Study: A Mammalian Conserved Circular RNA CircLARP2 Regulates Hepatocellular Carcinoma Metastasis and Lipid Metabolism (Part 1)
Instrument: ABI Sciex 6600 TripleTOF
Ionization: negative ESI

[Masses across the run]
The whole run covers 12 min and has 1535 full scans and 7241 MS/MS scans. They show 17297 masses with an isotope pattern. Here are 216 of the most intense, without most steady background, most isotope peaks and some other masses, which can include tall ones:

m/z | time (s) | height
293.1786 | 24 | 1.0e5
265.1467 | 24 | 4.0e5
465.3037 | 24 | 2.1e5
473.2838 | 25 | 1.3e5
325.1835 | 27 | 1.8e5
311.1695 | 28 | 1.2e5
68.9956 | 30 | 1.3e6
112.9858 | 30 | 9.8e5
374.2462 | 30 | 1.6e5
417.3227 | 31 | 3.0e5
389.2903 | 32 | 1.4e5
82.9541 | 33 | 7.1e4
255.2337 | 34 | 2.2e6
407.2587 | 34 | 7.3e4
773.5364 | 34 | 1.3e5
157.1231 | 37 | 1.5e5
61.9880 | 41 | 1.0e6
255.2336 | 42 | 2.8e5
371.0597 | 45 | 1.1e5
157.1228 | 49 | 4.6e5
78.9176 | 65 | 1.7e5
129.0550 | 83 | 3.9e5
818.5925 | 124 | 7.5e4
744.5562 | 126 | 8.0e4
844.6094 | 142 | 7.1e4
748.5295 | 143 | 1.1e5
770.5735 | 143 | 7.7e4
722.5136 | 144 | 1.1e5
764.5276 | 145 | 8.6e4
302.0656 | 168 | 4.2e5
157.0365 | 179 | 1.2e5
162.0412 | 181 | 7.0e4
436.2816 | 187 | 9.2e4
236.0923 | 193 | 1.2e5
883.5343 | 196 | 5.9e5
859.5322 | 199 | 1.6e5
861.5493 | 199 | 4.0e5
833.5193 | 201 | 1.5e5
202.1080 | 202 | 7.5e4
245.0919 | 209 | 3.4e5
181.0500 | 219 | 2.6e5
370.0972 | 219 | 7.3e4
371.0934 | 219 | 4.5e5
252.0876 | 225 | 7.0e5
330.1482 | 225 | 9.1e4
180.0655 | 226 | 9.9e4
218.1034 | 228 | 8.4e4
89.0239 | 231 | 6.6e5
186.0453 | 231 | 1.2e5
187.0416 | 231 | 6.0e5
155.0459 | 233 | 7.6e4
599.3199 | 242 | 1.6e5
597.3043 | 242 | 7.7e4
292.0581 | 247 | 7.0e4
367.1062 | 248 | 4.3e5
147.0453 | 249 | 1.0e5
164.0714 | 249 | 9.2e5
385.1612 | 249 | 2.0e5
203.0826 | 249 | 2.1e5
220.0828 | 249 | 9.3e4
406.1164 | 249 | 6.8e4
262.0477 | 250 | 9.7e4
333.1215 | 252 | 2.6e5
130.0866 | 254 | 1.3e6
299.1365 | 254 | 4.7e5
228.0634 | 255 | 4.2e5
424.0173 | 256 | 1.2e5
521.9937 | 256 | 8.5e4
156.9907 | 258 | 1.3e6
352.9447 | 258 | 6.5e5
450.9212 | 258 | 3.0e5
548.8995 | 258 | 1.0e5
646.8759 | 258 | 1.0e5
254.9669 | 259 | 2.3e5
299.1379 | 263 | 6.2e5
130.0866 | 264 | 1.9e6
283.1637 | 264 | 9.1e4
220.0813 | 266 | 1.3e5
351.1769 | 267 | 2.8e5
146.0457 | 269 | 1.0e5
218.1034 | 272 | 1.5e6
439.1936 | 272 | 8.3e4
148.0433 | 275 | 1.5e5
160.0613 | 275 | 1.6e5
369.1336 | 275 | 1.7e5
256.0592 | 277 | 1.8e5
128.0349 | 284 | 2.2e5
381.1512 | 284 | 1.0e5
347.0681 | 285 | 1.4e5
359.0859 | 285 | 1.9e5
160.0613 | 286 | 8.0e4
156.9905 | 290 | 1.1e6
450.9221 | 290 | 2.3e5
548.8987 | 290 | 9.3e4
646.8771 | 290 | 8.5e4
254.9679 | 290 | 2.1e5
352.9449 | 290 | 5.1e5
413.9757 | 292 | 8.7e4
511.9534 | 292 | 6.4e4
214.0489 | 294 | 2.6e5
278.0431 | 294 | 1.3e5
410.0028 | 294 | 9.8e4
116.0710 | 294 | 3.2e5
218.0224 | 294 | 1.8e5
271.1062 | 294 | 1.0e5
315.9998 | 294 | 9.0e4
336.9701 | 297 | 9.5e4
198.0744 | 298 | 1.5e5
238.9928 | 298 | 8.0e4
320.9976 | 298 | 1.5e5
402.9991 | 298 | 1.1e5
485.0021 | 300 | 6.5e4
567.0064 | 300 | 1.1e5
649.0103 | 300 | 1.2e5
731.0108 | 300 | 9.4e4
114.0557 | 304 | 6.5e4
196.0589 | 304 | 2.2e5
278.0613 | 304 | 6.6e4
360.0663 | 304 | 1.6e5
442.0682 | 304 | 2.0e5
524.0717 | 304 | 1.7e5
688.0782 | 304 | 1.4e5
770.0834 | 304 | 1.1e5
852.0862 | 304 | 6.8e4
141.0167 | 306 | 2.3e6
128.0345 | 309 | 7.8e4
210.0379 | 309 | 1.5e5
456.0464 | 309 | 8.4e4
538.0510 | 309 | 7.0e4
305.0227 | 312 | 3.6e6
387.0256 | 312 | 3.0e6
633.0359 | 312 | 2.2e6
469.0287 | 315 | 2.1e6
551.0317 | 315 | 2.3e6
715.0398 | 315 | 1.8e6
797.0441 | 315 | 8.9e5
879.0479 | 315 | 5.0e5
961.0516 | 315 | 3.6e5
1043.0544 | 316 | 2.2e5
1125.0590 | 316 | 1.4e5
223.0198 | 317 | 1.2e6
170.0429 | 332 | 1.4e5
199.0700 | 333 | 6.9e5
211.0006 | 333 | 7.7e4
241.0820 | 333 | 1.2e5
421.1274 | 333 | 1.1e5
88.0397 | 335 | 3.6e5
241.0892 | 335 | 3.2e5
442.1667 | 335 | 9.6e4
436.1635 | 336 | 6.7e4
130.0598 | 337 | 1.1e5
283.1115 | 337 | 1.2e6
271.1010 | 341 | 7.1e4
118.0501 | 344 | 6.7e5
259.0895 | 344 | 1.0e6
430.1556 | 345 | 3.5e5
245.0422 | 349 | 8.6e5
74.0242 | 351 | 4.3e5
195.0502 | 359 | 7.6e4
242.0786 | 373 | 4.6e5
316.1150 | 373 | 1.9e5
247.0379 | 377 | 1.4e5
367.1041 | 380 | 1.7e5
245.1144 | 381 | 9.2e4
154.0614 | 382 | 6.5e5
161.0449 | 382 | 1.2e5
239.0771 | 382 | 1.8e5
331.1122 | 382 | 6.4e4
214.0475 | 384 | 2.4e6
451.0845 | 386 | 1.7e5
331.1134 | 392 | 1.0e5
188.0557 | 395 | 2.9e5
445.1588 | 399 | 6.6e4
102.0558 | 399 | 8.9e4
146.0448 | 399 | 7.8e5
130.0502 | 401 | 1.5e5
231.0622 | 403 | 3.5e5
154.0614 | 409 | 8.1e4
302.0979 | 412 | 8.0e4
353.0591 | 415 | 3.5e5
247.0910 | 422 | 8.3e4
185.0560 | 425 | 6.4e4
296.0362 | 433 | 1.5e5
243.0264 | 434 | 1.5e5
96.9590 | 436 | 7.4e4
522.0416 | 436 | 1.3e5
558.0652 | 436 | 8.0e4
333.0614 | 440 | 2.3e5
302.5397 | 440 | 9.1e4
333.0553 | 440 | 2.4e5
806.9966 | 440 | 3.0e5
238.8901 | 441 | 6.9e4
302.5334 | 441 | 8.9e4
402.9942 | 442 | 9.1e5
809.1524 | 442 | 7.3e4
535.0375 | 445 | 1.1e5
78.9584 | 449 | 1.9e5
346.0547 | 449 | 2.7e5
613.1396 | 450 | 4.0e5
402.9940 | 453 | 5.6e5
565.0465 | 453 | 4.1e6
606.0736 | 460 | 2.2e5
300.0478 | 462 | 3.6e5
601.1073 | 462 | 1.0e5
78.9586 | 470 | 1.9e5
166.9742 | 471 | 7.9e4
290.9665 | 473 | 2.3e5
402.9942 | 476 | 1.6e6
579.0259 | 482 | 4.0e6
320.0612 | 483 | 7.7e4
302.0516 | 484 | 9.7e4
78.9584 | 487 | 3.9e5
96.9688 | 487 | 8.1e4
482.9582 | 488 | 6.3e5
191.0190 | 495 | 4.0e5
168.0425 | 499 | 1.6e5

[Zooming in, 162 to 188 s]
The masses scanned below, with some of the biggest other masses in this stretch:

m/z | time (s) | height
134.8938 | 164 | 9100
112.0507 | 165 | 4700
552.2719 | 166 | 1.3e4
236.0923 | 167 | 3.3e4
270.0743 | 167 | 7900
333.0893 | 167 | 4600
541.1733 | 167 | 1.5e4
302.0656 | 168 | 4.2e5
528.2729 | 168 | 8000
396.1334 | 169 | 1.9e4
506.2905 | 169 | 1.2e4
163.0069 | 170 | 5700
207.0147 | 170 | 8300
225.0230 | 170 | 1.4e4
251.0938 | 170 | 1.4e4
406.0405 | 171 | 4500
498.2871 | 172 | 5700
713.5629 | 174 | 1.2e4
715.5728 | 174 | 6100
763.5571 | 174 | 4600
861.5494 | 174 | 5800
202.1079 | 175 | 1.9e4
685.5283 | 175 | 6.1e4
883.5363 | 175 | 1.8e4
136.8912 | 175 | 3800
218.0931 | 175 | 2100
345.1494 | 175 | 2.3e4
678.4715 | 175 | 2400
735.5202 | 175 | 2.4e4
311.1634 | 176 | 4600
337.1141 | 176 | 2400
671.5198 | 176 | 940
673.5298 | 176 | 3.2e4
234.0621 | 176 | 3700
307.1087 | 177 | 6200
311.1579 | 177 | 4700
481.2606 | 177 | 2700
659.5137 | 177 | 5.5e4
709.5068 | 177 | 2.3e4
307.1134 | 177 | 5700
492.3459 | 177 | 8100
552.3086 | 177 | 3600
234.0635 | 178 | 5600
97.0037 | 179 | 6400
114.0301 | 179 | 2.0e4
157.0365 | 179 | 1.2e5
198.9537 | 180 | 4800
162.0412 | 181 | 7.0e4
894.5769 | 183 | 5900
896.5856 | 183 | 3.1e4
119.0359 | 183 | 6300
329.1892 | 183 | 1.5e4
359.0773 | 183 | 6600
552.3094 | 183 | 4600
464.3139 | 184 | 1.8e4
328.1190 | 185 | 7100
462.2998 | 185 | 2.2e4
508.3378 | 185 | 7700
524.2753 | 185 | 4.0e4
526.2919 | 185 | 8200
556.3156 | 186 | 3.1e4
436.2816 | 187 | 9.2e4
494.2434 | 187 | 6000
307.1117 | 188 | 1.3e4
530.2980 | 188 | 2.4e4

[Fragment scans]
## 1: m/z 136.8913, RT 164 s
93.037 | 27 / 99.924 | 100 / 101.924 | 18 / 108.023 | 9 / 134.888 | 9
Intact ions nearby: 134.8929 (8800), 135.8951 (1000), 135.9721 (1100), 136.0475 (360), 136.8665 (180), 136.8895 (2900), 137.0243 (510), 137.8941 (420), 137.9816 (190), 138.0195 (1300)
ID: Likely inorganic or metal-containing ion. Estimated probability 0.80.

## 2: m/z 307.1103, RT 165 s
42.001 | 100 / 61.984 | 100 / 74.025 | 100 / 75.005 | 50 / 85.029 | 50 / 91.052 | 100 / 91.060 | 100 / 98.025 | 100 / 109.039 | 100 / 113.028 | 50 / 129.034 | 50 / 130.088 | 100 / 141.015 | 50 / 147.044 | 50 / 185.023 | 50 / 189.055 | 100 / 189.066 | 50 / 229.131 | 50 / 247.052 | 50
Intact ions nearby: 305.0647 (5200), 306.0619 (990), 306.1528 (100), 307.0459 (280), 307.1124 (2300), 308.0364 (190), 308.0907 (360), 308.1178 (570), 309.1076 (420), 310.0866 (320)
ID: The ion is C15H19N2O3S-. This scan alone may not settle the call. Estimated probability 0.91.
Fragment ions: 74.025 C2H4NO2- | 85.029 C4H5O2- | 91.052 C2H7N2O2- | 98.025 C4H4NO2- | 129.034 C9H5O- | 130.088 C6H12NO2- | 189.055 C11H9O3- | 189.066 C10H9N2O2-

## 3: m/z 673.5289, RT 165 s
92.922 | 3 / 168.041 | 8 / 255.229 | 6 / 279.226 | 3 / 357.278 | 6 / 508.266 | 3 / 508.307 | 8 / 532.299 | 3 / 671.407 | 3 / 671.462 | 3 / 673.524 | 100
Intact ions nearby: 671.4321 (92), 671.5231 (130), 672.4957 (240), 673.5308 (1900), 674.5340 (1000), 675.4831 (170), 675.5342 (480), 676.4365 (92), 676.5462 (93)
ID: Best ion formula, uncertain: C37H74N2O6P-. This scan alone may not settle the call.

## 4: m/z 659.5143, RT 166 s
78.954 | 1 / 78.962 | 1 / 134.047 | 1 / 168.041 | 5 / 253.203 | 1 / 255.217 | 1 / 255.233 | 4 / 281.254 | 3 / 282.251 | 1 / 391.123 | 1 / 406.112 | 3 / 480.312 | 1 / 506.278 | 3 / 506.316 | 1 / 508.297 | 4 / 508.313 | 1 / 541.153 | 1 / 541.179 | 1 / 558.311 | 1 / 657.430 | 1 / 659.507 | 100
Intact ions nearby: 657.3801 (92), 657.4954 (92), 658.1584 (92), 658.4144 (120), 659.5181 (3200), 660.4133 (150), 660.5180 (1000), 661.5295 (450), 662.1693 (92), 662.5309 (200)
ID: Best ion formula, uncertain: C36H72N2O6P-.

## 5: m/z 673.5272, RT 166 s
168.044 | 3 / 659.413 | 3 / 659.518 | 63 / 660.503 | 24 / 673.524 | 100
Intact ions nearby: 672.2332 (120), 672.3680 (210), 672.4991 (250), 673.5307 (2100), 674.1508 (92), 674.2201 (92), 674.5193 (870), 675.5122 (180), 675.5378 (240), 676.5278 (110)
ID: Best ion formula, uncertain: C37H74N2O6P-. This scan alone may not settle the call.

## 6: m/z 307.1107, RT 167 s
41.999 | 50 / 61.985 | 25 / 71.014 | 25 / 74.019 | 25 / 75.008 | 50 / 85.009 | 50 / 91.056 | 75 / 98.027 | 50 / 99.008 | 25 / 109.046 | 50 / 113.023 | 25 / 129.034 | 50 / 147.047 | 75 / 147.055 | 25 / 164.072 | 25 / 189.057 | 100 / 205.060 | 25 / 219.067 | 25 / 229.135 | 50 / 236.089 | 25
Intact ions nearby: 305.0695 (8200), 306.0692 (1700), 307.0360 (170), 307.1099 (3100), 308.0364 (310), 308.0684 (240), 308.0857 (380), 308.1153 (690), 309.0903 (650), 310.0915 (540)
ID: The ion is C15H19N2O3S-. This scan alone may not settle the call. Estimated probability 0.92.
Fragment ions: 41.999 CNO- | 71.014 C3H3O2- | 75.008 C2H3O3- | 91.056 C7H7- | 99.008 C4H3O3- | 113.023 C5H5O3- | 129.034 C9H5O- | 147.047 C6H11O2S- | 147.055 C8H7N2O- | 164.072 C9H10NO2- | 189.057 C11H9O3- | 205.060 C10H9N2O3- | 229.135 C14H17N2O- (loss of CH2O2S)

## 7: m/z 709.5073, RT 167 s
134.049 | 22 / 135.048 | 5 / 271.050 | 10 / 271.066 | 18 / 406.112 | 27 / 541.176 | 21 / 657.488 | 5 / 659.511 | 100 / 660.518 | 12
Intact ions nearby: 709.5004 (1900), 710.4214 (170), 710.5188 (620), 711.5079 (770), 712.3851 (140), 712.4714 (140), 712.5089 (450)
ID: Best ion formula, uncertain: C37H75ClN2O6P-. Another ion of the same compound would help confirm this. Estimated probability 0.61.

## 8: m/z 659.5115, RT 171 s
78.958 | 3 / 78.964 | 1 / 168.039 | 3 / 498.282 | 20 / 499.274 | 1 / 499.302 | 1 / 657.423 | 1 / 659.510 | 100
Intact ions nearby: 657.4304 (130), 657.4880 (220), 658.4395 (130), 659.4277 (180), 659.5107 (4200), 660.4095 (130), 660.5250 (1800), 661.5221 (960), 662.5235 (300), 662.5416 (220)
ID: Best ion formula, uncertain: C36H72N2O6P-.

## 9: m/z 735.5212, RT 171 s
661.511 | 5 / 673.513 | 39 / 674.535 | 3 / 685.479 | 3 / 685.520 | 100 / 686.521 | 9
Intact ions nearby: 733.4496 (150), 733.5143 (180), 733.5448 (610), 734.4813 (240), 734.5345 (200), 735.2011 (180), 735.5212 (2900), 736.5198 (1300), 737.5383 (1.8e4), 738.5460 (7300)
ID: Formula candidates: C39H76O10P- 0.45.

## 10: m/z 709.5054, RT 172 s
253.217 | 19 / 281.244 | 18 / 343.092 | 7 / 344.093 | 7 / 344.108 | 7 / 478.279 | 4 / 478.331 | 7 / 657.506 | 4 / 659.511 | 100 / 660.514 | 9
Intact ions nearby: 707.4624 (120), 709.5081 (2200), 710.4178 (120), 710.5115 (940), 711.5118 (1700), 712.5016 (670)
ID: Best ion formula, uncertain: C37H75ClN2O6P-. Another ion of the same compound would help confirm this. Estimated probability 0.77.
Fragment ions: 253.217 C16H29O2-

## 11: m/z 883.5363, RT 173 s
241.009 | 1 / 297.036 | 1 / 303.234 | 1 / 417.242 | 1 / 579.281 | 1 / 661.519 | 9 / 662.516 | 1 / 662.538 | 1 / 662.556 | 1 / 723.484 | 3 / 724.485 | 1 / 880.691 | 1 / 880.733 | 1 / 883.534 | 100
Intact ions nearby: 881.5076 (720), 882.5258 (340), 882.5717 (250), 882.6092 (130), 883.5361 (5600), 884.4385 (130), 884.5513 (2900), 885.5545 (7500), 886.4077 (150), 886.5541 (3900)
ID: Ion C47H80O13P-, likely [M-H]- of C47H81O13P; structure open. Estimated probability 0.77. Likely class: Glycerophospholipids.
Fragment ions: 303.234 C20H31O2- | 883.534 C47H80O13P- precursor

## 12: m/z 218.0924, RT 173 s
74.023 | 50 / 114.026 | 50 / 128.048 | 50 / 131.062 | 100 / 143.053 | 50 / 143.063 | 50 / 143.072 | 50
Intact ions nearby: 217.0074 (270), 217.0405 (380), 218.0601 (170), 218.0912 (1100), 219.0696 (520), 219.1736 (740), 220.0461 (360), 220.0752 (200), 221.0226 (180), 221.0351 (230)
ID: Ion C11H12N3O2-, likely [M-H]- of C11H13N3O2; structure open. This scan alone may not settle the call. Estimated probability 0.74.
Fragment ions: 74.023 C2H4NO2- | 128.048 C4H6N3O2- (loss of C7H6) | 131.062 C8H7N2- (loss of C3H5NO2)
Structure candidates for C11H13N3O2 [M-H]-, most likely first: 2-amino-3-(5-amino-1H-indol-3-yl)propanoic acid, Nc1ccc2[nH]cc(CC(N)C(=O)O)c2c1: 0.29 | 4-amino-tryptophan, Nc1cccc2[nH]cc(CC(N)C(=O)O)c12: 0.08 | other: 0.63

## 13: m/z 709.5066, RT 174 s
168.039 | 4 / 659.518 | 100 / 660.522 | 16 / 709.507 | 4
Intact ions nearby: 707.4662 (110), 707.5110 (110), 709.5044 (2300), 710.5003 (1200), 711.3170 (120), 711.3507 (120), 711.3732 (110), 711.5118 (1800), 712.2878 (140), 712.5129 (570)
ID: Best ion formula, uncertain: C37H75ClN2O6P-. Another ion of the same compound would help confirm this.

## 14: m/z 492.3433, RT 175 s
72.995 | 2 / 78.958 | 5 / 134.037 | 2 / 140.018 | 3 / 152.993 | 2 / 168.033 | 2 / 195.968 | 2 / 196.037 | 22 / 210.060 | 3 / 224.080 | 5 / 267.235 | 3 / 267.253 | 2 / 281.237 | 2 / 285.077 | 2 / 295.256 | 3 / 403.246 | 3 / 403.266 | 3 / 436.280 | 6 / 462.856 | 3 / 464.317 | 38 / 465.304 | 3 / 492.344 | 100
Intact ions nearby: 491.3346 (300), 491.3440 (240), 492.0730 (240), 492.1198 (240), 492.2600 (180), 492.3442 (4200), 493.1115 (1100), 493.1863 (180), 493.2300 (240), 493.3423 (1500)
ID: Precursor loses C4H8 to 436.280. Formula candidates: C25H51NO6P- 0.50. If right, neutral C25H52NO6P, [M-H]-. Under C25H51NO6P-: assigned ions: 464.317 C23H47NO6P-, 436.280 C21H43NO6P-, 196.037 C5H11NO5P-, 78.958 O3P-.

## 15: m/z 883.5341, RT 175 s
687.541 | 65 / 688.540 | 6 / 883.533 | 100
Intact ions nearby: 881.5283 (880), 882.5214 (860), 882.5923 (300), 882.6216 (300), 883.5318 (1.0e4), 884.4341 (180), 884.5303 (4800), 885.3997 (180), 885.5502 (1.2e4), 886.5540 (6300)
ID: Ion C47H80O13P-, likely [M-H]- of C47H81O13P; structure open. This scan alone may not settle the call. Estimated probability 0.71.
Fragment ions: 687.541 C39H75O9- | 883.533 C47H80O13P- precursor

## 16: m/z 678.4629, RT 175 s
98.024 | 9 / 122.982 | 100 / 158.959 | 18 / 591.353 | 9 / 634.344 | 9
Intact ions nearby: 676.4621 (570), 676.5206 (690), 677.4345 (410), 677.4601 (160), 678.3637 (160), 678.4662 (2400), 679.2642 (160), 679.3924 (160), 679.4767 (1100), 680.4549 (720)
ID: Formula candidates: C35H68NO9S- 0.26.

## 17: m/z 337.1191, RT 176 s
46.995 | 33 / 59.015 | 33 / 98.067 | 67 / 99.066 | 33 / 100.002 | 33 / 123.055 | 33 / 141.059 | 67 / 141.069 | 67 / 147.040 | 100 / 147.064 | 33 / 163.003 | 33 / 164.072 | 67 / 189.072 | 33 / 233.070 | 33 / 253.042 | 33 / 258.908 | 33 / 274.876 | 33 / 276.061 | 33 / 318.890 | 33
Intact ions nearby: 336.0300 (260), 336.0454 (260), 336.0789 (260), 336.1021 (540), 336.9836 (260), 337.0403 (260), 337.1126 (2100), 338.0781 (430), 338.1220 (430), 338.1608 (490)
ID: Best ion formula, uncertain: C19H17N2O4-.

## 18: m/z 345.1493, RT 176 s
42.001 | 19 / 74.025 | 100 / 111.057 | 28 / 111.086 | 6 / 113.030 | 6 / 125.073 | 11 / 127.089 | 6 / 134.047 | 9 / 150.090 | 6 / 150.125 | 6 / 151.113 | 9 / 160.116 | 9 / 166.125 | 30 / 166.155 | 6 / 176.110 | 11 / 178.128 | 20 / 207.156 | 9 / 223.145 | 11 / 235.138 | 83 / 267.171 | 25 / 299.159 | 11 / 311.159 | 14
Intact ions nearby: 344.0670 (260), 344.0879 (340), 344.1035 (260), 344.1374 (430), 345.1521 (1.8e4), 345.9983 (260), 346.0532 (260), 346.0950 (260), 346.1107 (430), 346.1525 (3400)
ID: Small ions: 166.125 C10H16NO-, 125.073 C6H9N2O-, 111.057 C5H7N2O-, 74.025 C2H4NO2-. Formula candidates: C15H25N2O5S- 0.17.

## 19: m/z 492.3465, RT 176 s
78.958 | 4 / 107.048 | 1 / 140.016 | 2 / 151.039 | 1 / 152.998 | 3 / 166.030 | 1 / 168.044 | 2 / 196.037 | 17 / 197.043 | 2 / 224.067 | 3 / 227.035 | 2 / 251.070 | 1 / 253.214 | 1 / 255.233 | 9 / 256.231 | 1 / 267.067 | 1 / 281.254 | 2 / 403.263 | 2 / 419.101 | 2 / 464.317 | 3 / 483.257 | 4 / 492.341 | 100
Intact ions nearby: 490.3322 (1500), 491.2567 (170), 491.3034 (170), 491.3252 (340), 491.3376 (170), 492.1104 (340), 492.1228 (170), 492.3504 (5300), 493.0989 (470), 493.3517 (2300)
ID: A weak lead: LPE O-20:1, C25H52NO6P, [M-H]-. Estimated probability 0.58.
Fragment ions: 78.958 O3P- | 151.039 C8H7O3- | 196.037 C5H11NO5P- | 224.067 C7H15NO5P- | 255.233 C16H31O2- | 403.263 C21H40O5P- (loss of C4H11NO) | 464.317 C23H47NO6P- (loss of C2H4) | 492.341 C25H51NO6P- precursor

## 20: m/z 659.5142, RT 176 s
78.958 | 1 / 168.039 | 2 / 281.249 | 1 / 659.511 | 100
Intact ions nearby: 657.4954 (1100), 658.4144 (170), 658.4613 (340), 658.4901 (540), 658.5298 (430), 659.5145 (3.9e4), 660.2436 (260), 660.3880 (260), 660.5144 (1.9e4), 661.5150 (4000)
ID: Best ion formula, uncertain: C36H72N2O6P-. Estimated probability 0.90.
Fragment ions: 78.958 O3P- | 281.249 C18H33O2- | 659.511 C36H72N2O6P- precursor

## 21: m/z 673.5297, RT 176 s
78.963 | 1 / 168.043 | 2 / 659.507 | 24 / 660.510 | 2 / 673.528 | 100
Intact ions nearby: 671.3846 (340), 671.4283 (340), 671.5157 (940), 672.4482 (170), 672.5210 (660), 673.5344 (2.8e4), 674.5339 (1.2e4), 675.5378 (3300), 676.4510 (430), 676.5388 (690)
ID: Best ion formula, uncertain: C37H74N2O6P-. This scan alone may not settle the call. Estimated probability 0.78.
Fragment ions: 168.043 C4H11NO4P- | 659.507 C36H72N2O6P- (loss of CH2) | 673.528 C37H74N2O6P- precursor

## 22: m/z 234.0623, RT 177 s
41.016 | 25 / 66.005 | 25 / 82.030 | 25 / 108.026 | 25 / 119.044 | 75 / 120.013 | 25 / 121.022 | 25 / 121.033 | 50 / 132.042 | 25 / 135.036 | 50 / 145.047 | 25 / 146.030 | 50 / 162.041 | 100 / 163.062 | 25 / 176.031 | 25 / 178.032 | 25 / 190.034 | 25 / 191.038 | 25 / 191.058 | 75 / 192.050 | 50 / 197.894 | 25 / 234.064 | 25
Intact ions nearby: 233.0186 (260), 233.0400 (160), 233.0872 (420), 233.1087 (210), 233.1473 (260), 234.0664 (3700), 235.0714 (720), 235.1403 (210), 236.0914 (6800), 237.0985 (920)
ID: The ion is C9H8N5O3-. This scan alone may not settle the call. Much of the strong signal is not assigned to this ion.

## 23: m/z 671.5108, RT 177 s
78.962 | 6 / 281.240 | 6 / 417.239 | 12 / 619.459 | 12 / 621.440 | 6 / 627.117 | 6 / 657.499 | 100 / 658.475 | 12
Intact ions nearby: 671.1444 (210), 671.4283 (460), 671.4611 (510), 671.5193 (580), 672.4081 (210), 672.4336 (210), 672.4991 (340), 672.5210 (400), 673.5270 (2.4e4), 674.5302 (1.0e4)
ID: Ion C37H72N2O6P-, likely [M-H]- of C37H73N2O6P; structure open. Estimated probability 0.81. Likely class: Sphingolipids.
Fragment ions: 417.239 C21H38O6P- | 619.459 C36H64N2O4P- | 657.499 C36H70N2O6P- (loss of CH2)

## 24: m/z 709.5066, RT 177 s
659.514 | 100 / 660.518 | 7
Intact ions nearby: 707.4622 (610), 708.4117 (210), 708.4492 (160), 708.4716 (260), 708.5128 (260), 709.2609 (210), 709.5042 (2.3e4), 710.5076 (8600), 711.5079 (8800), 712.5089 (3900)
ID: Best ion formula, uncertain: C37H75ClN2O6P-. Another ion of the same compound would help confirm this.

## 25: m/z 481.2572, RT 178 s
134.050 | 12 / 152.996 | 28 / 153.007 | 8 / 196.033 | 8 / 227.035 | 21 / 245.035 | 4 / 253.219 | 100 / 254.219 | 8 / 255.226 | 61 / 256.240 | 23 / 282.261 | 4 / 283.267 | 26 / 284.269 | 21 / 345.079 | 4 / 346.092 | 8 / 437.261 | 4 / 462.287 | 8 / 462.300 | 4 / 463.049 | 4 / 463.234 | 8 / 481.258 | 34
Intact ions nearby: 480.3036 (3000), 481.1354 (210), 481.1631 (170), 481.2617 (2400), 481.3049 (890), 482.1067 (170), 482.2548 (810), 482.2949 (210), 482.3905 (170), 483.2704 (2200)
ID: LPG 16:1, C22H43O9P, [M-H]-; lysophosphatidylglycerol by its class-specific fragments. Double-bond position and branching are not determined.
Fragment ions: 152.996 C3H6O5P- | 245.035 C13H10O3P- | 253.219 C16H29O2- | 481.258 C22H42O9P- precursor

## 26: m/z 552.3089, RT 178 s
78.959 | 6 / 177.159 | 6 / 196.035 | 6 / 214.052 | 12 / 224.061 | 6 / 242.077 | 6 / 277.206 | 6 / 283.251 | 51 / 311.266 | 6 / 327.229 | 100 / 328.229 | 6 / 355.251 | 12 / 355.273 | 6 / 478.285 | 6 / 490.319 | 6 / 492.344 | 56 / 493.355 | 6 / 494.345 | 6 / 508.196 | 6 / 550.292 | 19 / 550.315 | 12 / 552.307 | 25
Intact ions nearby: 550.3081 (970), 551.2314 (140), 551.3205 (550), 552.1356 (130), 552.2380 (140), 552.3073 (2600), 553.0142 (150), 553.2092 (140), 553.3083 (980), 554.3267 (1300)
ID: Ion C29H47NO7P-, likely [M-H]- of C29H48NO7P; structure open. Estimated probability 0.90. Likely class: Glycerophospholipids. This scan alone may not settle the call.
Fragment ions: 78.959 O3P- | 214.052 C12H8NO3- | 327.229 C15H36O5P- | 328.229 C21H30NO2- | 552.307 C29H47NO7P- precursor
Structure candidates for C29H48NO7P [M-H]-, most likely first: CCC=CCC=CCC=CCC=CCC=CCC=CCCC(=O)OCC(O)COP(=O)(O)OCCN(C)C (in silico): 0.12 | other: 0.88

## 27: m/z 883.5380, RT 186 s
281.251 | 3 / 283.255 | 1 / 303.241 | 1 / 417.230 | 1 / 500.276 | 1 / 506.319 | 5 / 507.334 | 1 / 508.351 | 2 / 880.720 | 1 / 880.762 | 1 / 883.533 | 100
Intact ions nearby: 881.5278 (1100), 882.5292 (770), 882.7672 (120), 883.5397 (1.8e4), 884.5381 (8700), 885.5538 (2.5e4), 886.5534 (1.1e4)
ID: Ion C47H80O13P-, likely [M-H]- of C47H81O13P; structure open. This scan alone may not settle the call. Estimated probability 0.76.
Fragment ions: 507.334 C29H47O7- | 883.533 C47H80O13P- precursor

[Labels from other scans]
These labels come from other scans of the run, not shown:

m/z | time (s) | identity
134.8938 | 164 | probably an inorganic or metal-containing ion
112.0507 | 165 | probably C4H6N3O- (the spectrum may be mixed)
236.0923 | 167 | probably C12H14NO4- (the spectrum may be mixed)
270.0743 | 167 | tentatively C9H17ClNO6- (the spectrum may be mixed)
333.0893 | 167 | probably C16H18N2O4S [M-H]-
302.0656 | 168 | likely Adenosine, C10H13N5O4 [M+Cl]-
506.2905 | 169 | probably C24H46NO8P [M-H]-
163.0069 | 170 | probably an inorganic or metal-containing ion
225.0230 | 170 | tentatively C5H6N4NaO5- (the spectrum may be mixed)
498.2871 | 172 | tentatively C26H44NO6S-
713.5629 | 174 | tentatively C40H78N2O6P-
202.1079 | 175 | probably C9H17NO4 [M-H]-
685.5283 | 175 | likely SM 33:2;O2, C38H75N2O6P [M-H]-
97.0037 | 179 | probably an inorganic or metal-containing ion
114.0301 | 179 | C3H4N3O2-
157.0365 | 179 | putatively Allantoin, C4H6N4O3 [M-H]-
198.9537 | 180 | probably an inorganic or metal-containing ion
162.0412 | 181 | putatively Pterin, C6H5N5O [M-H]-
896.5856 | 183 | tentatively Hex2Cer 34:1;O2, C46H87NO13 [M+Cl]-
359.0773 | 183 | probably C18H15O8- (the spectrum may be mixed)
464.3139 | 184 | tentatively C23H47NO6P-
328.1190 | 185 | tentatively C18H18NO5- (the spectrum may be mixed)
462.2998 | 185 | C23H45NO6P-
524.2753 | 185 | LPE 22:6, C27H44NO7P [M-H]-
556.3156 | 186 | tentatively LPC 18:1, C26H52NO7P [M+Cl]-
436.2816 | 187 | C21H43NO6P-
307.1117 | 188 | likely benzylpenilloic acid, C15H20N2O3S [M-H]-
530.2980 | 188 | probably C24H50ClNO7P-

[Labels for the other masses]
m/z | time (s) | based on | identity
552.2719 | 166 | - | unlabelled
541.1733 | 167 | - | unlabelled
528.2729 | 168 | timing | probably [M+Na-2H]- of the molecule that gives 506.2905 (C24H46NO8P)
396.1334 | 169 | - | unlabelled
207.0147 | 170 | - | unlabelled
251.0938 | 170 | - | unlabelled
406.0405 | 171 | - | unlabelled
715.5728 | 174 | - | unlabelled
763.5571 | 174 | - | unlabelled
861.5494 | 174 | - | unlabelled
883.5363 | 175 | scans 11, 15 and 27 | probably C47H81O13P [M-H]-
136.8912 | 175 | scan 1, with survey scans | probably an isotope peak of 134.8938
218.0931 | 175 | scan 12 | probably C11H13N3O2 [M-H]-
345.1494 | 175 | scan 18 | unlabelled
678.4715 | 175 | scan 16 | unlabelled
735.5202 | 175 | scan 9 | unlabelled
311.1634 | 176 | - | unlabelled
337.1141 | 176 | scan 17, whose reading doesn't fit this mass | unlabelled
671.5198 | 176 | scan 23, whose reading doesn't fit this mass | unlabelled
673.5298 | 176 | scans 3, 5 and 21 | tentatively C37H74N2O6P-
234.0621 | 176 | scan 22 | probably C9H8N5O3- (the spectrum may be mixed)
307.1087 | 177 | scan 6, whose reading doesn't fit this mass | unlabelled
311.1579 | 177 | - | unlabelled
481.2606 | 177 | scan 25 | LPG 16:1, C22H43O9P [M-H]-
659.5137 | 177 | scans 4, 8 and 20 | tentatively C36H72N2O6P-
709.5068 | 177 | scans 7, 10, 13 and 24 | tentatively C37H75ClN2O6P-
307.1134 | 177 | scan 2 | probably C15H19N2O3S-
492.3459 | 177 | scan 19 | tentatively LPE O-20:1, C25H52NO6P [M-H]-
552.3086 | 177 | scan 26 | probably C29H48NO7P [M-H]-
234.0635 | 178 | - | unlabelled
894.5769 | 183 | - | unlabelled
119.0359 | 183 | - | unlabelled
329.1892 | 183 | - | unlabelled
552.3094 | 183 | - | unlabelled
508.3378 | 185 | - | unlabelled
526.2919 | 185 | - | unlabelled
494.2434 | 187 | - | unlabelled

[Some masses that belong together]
- At 169 s, 2 masses probably come from one molecule, C24H46NO8P: 506.2905 [M-H]- and 528.2729 [M+Na-2H]-.